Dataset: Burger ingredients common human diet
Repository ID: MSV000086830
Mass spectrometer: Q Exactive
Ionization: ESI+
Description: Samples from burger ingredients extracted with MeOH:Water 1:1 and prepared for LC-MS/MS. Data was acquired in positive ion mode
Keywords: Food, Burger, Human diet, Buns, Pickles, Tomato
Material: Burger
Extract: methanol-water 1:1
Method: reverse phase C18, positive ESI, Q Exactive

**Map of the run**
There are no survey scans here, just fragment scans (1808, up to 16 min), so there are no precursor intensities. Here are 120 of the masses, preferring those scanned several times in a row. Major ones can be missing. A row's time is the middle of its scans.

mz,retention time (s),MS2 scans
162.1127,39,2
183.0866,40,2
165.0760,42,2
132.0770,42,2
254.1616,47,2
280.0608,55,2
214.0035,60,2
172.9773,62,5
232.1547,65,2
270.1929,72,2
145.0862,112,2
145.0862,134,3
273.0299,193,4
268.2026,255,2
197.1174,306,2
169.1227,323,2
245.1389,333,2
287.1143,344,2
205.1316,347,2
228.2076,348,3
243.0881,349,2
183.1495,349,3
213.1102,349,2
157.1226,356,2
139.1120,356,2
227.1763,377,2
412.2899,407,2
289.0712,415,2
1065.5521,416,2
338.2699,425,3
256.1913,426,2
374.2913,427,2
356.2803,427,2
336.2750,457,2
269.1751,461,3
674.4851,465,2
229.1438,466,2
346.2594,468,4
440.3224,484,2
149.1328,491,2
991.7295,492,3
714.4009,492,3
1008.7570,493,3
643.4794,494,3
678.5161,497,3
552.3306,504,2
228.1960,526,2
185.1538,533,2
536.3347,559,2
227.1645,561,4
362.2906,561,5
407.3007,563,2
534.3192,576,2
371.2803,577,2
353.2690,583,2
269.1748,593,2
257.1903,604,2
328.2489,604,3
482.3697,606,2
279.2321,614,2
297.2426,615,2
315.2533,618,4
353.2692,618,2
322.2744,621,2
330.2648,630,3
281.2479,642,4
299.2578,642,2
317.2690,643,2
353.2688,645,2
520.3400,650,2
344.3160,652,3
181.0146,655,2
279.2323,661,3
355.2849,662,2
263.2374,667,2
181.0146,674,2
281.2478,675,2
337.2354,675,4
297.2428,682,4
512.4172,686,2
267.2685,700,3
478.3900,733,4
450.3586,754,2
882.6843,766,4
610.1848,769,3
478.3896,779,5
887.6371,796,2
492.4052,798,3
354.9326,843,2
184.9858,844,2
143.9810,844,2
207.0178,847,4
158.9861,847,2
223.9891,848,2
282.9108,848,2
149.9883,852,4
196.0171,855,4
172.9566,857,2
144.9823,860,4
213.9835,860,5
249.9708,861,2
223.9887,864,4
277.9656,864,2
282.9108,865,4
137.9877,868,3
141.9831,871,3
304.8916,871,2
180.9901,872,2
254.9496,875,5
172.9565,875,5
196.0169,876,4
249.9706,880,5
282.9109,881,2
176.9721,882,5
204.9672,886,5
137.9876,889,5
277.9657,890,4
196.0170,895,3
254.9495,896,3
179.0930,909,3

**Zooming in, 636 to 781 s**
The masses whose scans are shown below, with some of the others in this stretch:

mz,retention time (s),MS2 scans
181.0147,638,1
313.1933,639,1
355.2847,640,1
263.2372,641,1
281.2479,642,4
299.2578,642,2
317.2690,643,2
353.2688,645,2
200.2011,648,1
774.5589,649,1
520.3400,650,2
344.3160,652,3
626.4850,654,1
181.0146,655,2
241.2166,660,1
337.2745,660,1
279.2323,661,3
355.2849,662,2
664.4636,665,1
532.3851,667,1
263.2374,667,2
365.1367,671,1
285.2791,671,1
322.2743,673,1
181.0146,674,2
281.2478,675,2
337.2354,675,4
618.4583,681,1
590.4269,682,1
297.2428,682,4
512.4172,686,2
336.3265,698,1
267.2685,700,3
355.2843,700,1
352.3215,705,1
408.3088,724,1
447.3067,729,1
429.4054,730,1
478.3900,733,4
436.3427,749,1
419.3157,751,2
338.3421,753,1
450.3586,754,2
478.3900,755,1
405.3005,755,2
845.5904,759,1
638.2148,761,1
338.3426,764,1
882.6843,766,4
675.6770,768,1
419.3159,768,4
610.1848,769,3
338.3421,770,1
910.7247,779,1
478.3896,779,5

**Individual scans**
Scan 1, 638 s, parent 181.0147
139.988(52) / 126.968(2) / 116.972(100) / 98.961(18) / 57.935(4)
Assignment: Reads as inorganic or metal-containing ion. Confidence 0.80.

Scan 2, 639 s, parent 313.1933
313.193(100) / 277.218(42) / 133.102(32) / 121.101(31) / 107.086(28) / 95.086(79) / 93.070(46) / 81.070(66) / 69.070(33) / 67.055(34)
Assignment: Losses from the precursor: HCl to 277.218. Low-mass fragments fit 133.102 C10H13+, 121.101 C9H13+, 107.086 C8H11+, 95.086 C7H11+, 93.070 C7H9+, 81.070 C6H9+, 69.070 C5H9+, 67.055 C5H7+. Candidate ion formulas, none certain: C17H30O3P+ 0.42; C18H30ClO2+ 0.14; C22H26Na+ 0.08. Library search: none.

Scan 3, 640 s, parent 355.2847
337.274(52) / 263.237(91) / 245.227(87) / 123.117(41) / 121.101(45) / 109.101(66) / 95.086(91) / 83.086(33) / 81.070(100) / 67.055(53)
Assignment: Likely formula C21H38O4 ([M+H]+, ion C21H39O4+). Confidence 0.97.
Assigned peaks: 67.055: C5H7+; 81.070: C6H9+; 83.086: C6H11+; 95.086: C7H11+; 109.101: C8H13+; 121.101: C9H13+; 123.117: C9H15+; 245.227: C18H29+; 263.237: C18H31O+ loss of C3H8O3; 337.274: C21H37O3+ loss of H2O

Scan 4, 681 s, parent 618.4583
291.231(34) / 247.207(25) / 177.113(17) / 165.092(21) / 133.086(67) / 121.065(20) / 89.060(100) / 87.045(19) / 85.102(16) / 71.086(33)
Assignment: Likely formula C33H60O9 ([M+NH4]+, ion C33H64NO9+). Confidence 0.96.
Assigned peaks: 71.086: C5H11+; 85.102: C6H13+; 87.045: C4H7O2+; 121.065: C8H9O+; 165.092: C10H13O2+; 247.207: C17H27O+; 291.231: C19H31O2+

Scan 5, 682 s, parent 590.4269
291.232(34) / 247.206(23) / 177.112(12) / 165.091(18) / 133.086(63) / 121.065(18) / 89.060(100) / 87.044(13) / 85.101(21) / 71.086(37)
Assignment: Likely formula C31H56O9 ([M+NH4]+, ion C31H60NO9+). Confidence 0.98. Likely class: Phenol ethers.
Assigned peaks: 71.086: C5H11+; 85.101: C6H13+; 87.044: C4H7O2+; 121.065: C8H9O+; 165.091: C10H13O2+; 247.206: C17H27O+; 291.232: C19H31O2+
Chance of each structure for C31H56O9 [M+NH4]+: CCCCCCCCCc1ccc(OCCOCCOCCOCCOCCOCCOCCOCCO)cc1: 42%; CCCCCCC(C)(C)c1ccc(OCCOCCOCCOCCOCCOCCOCCOCCO)cc1: 7%; CCC(C)CCC(CC)c1ccc(OCCOCCOCCOCCOCCOCCOCCOCCO)cc1: 3%; other: 48%

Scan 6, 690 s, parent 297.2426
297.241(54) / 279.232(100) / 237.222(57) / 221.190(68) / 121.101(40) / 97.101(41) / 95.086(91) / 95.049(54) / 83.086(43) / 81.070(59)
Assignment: Tentative: FA 18:2;O (C18H32O3, [M+H]+). Belongs to fatty acid.
Assigned peaks: 81.070: C6H9+; 83.086: C6H11+; 95.086: C7H11+; 97.101: C7H13+; 121.101: C9H13+; 279.232: C18H31O2+ loss of H2O; 297.241: precursor

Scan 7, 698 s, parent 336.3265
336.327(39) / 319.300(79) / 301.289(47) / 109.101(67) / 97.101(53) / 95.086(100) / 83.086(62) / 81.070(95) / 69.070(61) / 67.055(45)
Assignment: The ion is C22H42NO+. Confidence 0.99.
Assigned peaks: 67.055: C5H7+; 69.070: C5H9+; 81.070: C6H9+; 83.086: C6H11+; 95.086: C7H11+; 97.101: C7H13+; 109.101: C8H13+; 301.289: C22H37+ loss of H2O + NH3; 319.300: C22H39O+ loss of NH3; 336.327: precursor

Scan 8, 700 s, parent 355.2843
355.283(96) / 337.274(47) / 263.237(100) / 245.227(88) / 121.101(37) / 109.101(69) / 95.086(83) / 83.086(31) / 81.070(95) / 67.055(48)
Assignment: [M+H]+ of MG 18:2, C21H38O4; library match, given at the level the spectrum supports. Double-bond position and branching are not determined. Belongs to monoacylglycerol.
Assigned peaks: 81.070: C6H9+; 83.086: C6H11+; 95.086: C7H11+; 109.101: C8H13+; 121.101: C9H13+; 245.227: C18H29+; 263.237: C18H31O+ loss of C3H8O3; 337.274: C21H37O3+ loss of H2O; 355.283: precursor

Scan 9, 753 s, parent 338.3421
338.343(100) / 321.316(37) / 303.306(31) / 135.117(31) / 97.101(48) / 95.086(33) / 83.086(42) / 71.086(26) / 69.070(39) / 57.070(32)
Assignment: [M+H]+ of FA 22:1 amide, C22H43NO; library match, given at the level the spectrum supports. Compound class: fatty acid amide.
Assigned peaks: 57.070: C4H9+; 69.070: C5H9+; 71.086: C5H11+; 83.086: C6H11+; 95.086: C7H11+; 97.101: C7H13+; 135.117: C10H15+; 303.306: C22H39+ loss of H2O + NH3; 321.316: C22H41O+ loss of NH3; 338.343: precursor

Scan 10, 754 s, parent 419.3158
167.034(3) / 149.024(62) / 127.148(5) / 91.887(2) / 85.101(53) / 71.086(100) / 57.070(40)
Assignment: C26H43O4+ fits the precursor's mass; [M+H]+ of C26H42O4. Structure not assigned.
Assigned peaks: 57.070: C4H9+; 71.086: C5H11+; 85.101: C6H13+; 127.148: C9H19+; 149.024: C8H5O3+

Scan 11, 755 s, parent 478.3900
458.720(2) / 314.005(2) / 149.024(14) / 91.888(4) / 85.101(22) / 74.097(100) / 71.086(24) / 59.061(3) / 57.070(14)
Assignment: Ion formula probably C29H52NO4+. Confidence 0.59.
Assigned peaks: 57.070: C4H9+; 71.086: C5H11+; 85.101: C6H13+; 149.024: C8H5O3+

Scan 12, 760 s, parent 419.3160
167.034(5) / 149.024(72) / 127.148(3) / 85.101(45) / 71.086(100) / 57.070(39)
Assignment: Precursor ion composition C26H43O4+; no structure assigned.
Assigned peaks: 57.070: C4H9+; 71.086: C5H11+; 85.101: C6H13+; 149.024: C8H5O3+; 167.034: C8H7O4+

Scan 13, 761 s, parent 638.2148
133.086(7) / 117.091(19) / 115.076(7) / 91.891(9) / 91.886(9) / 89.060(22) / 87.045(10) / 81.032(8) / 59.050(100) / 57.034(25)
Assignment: Low-mass fragments fit 133.086 C6H13O3+, 117.091 C6H13O2+, 115.076 C6H11O2+, 89.060 C4H9O2+, 87.045 C4H7O2+, 59.050 C3H7O+, 57.034 C3H5O+. Candidate ion formulas, none certain: C30H37N3NaO9S+ 0.36. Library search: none.

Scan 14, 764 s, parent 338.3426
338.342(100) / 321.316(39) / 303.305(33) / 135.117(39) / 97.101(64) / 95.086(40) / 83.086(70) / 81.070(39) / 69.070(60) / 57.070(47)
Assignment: Lipid FA 22:1 amide (C22H43NO, [M+H]+), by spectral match. The chain is known only by its carbons and double bonds. Belongs to fatty acid amide.
Assigned peaks: 57.070: C4H9+; 69.070: C5H9+; 81.070: C6H9+; 83.086: C6H11+; 95.086: C7H11+; 97.101: C7H13+; 135.117: C10H15+; 303.305: C22H39+ loss of H2O + NH3; 321.316: C22H41O+ loss of NH3; 338.342: precursor

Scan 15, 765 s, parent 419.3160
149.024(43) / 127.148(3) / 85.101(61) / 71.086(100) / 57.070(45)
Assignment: The ion is best explained as C26H43O4+.
Assigned peaks: 57.070: C4H9+; 71.086: C5H11+; 85.101: C6H13+; 149.024: C8H5O3+

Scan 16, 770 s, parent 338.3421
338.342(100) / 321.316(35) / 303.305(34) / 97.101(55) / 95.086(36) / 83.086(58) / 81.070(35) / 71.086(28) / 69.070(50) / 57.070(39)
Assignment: The ion is C22H44NO+. Confidence 1.00. Likely class: Fatty Acyls. May be an in-source fragment.
Assigned peaks: 57.070: C4H9+; 69.070: C5H9+; 71.086: C5H11+; 81.070: C6H9+; 83.086: C6H11+; 95.086: C7H11+; 97.101: C7H13+; 303.305: C22H39+ loss of H2O + NH3; 321.316: C22H41O+ loss of NH3; 338.342: precursor

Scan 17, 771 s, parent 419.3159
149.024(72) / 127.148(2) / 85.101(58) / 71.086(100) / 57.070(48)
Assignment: Formula C26H42O4 ([M+H]+), rings plus double bonds: 6. No structure assigned.
Assigned peaks: 57.070: C4H9+; 71.086: C5H11+; 85.101: C6H13+; 149.024: C8H5O3+

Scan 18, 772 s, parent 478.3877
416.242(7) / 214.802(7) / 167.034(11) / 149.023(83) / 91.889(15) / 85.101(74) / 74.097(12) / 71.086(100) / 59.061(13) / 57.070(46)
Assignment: Likely formula C29H48O4 ([M+NH4]+, ion C29H52NO4+). Confidence 0.90. Likely class: Benzene and substituted derivatives.
Assigned peaks: 57.070: C4H9+; 71.086: C5H11+; 85.101: C6H13+; 149.023: C8H5O3+; 167.034: C8H7O4+
Chance of each structure for C29H48O4 [M+NH4]+: 1-O-decyl 2-O-undecyl benzene-1,2-dicarboxylate, CCCCCCCCCCCOC(=O)c1ccccc1C(=O)OCCCCCCCCCC: 16%; CC(C)CCCCCCCCOC(=O)c1ccccc1C(=O)OCCCCCCCC(C)C: 4%; other: 80%

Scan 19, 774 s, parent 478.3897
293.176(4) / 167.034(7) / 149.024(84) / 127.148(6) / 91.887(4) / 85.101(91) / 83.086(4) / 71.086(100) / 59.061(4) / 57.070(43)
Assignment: Likely formula C29H48O4 ([M+NH4]+, ion C29H52NO4+). Confidence 0.92. Likely class: Benzene and substituted derivatives.
Assigned peaks: 57.070: C4H9+; 71.086: C5H11+; 83.086: C6H11+; 85.101: C6H13+; 127.148: C9H19+; 149.024: C8H5O3+; 167.034: C8H7O4+
Chance of each structure for C29H48O4 [M+NH4]+: 1-O-decyl 2-O-undecyl benzene-1,2-dicarboxylate, CCCCCCCCCCCOC(=O)c1ccccc1C(=O)OCCCCCCCCCC: 16%; CC(C)CCCCCCCCOC(=O)c1ccccc1C(=O)OCCCCCCCC(C)C: 4%; other: 80%

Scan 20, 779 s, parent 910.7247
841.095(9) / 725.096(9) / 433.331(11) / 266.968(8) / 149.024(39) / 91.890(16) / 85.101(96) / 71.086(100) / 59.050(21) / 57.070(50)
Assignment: Low-mass fragments fit 85.101 C6H13+, 71.086 C5H11+, 59.050 C3H7O+, 57.070 C4H9+. Formula: undetermined. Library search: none.

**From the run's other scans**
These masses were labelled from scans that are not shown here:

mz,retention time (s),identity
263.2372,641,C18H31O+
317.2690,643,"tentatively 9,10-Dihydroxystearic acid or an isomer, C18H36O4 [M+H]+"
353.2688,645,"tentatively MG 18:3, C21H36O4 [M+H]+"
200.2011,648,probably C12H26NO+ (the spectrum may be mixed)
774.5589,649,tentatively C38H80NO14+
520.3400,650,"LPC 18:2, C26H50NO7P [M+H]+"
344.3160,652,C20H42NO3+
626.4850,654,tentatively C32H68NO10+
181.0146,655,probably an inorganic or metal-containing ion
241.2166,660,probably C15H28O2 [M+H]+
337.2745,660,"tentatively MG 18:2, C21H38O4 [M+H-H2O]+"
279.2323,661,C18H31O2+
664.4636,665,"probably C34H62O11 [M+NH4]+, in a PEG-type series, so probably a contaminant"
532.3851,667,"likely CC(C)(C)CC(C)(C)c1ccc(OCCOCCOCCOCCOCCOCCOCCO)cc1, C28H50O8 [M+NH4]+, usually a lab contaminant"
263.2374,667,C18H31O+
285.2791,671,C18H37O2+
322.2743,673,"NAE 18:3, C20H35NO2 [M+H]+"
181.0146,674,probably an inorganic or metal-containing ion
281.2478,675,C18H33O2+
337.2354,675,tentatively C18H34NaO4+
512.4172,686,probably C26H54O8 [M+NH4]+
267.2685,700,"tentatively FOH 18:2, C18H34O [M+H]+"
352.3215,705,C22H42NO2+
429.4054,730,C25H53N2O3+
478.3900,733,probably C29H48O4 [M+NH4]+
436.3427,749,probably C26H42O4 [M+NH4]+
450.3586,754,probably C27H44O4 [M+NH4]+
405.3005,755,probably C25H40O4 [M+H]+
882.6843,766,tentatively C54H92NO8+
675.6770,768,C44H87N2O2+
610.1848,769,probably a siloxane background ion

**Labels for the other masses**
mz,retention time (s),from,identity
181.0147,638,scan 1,probably an inorganic or metal-containing ion
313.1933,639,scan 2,not assigned
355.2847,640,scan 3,probably C21H38O4 [M+H]+
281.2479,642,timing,"probably [M+H-2H2O]+ of the molecule that gives 317.2690 (tentatively 9,10-Dihydroxystearic acid or an isomer)"
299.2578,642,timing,"probably [M+H-H2O]+ of the molecule that gives 317.2690 (tentatively 9,10-Dihydroxystearic acid or an isomer)"
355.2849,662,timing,probably [M+H]+ of the molecule that gives 337.2745 (tentatively MG 18:2)
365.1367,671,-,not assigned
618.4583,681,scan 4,probably C33H60O9 [M+NH4]+
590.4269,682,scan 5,probably C31H56O9 [M+NH4]+
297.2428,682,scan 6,"tentatively FA 18:2;O or an isomer, C18H32O3 [M+H]+"
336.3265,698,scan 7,C22H42NO+
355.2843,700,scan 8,"putatively MG 18:2, C21H38O4 [M+H]+"
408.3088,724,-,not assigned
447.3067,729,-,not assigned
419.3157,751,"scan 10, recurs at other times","probably C26H42O4 [M+H]+ (perhaps background, or a peak's tail)"
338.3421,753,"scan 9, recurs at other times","putatively FA 22:1 amide, C22H43NO [M+H]+, usually a lab contaminant (perhaps background, or a peak's tail)"
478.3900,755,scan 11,tentatively C29H52NO4+
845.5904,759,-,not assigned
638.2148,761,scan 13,not assigned
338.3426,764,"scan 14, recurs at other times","putatively FA 22:1 amide, C22H43NO [M+H]+, usually a lab contaminant (perhaps background, or a peak's tail)"
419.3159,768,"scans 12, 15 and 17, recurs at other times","probably C26H42O4 [M+H]+ (perhaps background, or a peak's tail)"
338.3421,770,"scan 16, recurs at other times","C22H44NO+ (perhaps background, or a peak's tail)"
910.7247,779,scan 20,not assigned
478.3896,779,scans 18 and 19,probably C29H48O4 [M+NH4]+

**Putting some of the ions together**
- At 643 s, 3 masses probably come from one molecule, tentatively 9,10-Dihydroxystearic acid or an isomer (C18H36O4): 317.2690 [M+H]+, 299.2578 [M+H-H2O]+ and 281.2479 [M+H-2H2O]+.
- At 660 s, 2 masses probably come from one molecule, tentatively MG 18:2 (C21H38O4): 337.2745 [M+H-H2O]+ and 355.2849 [M+H]+.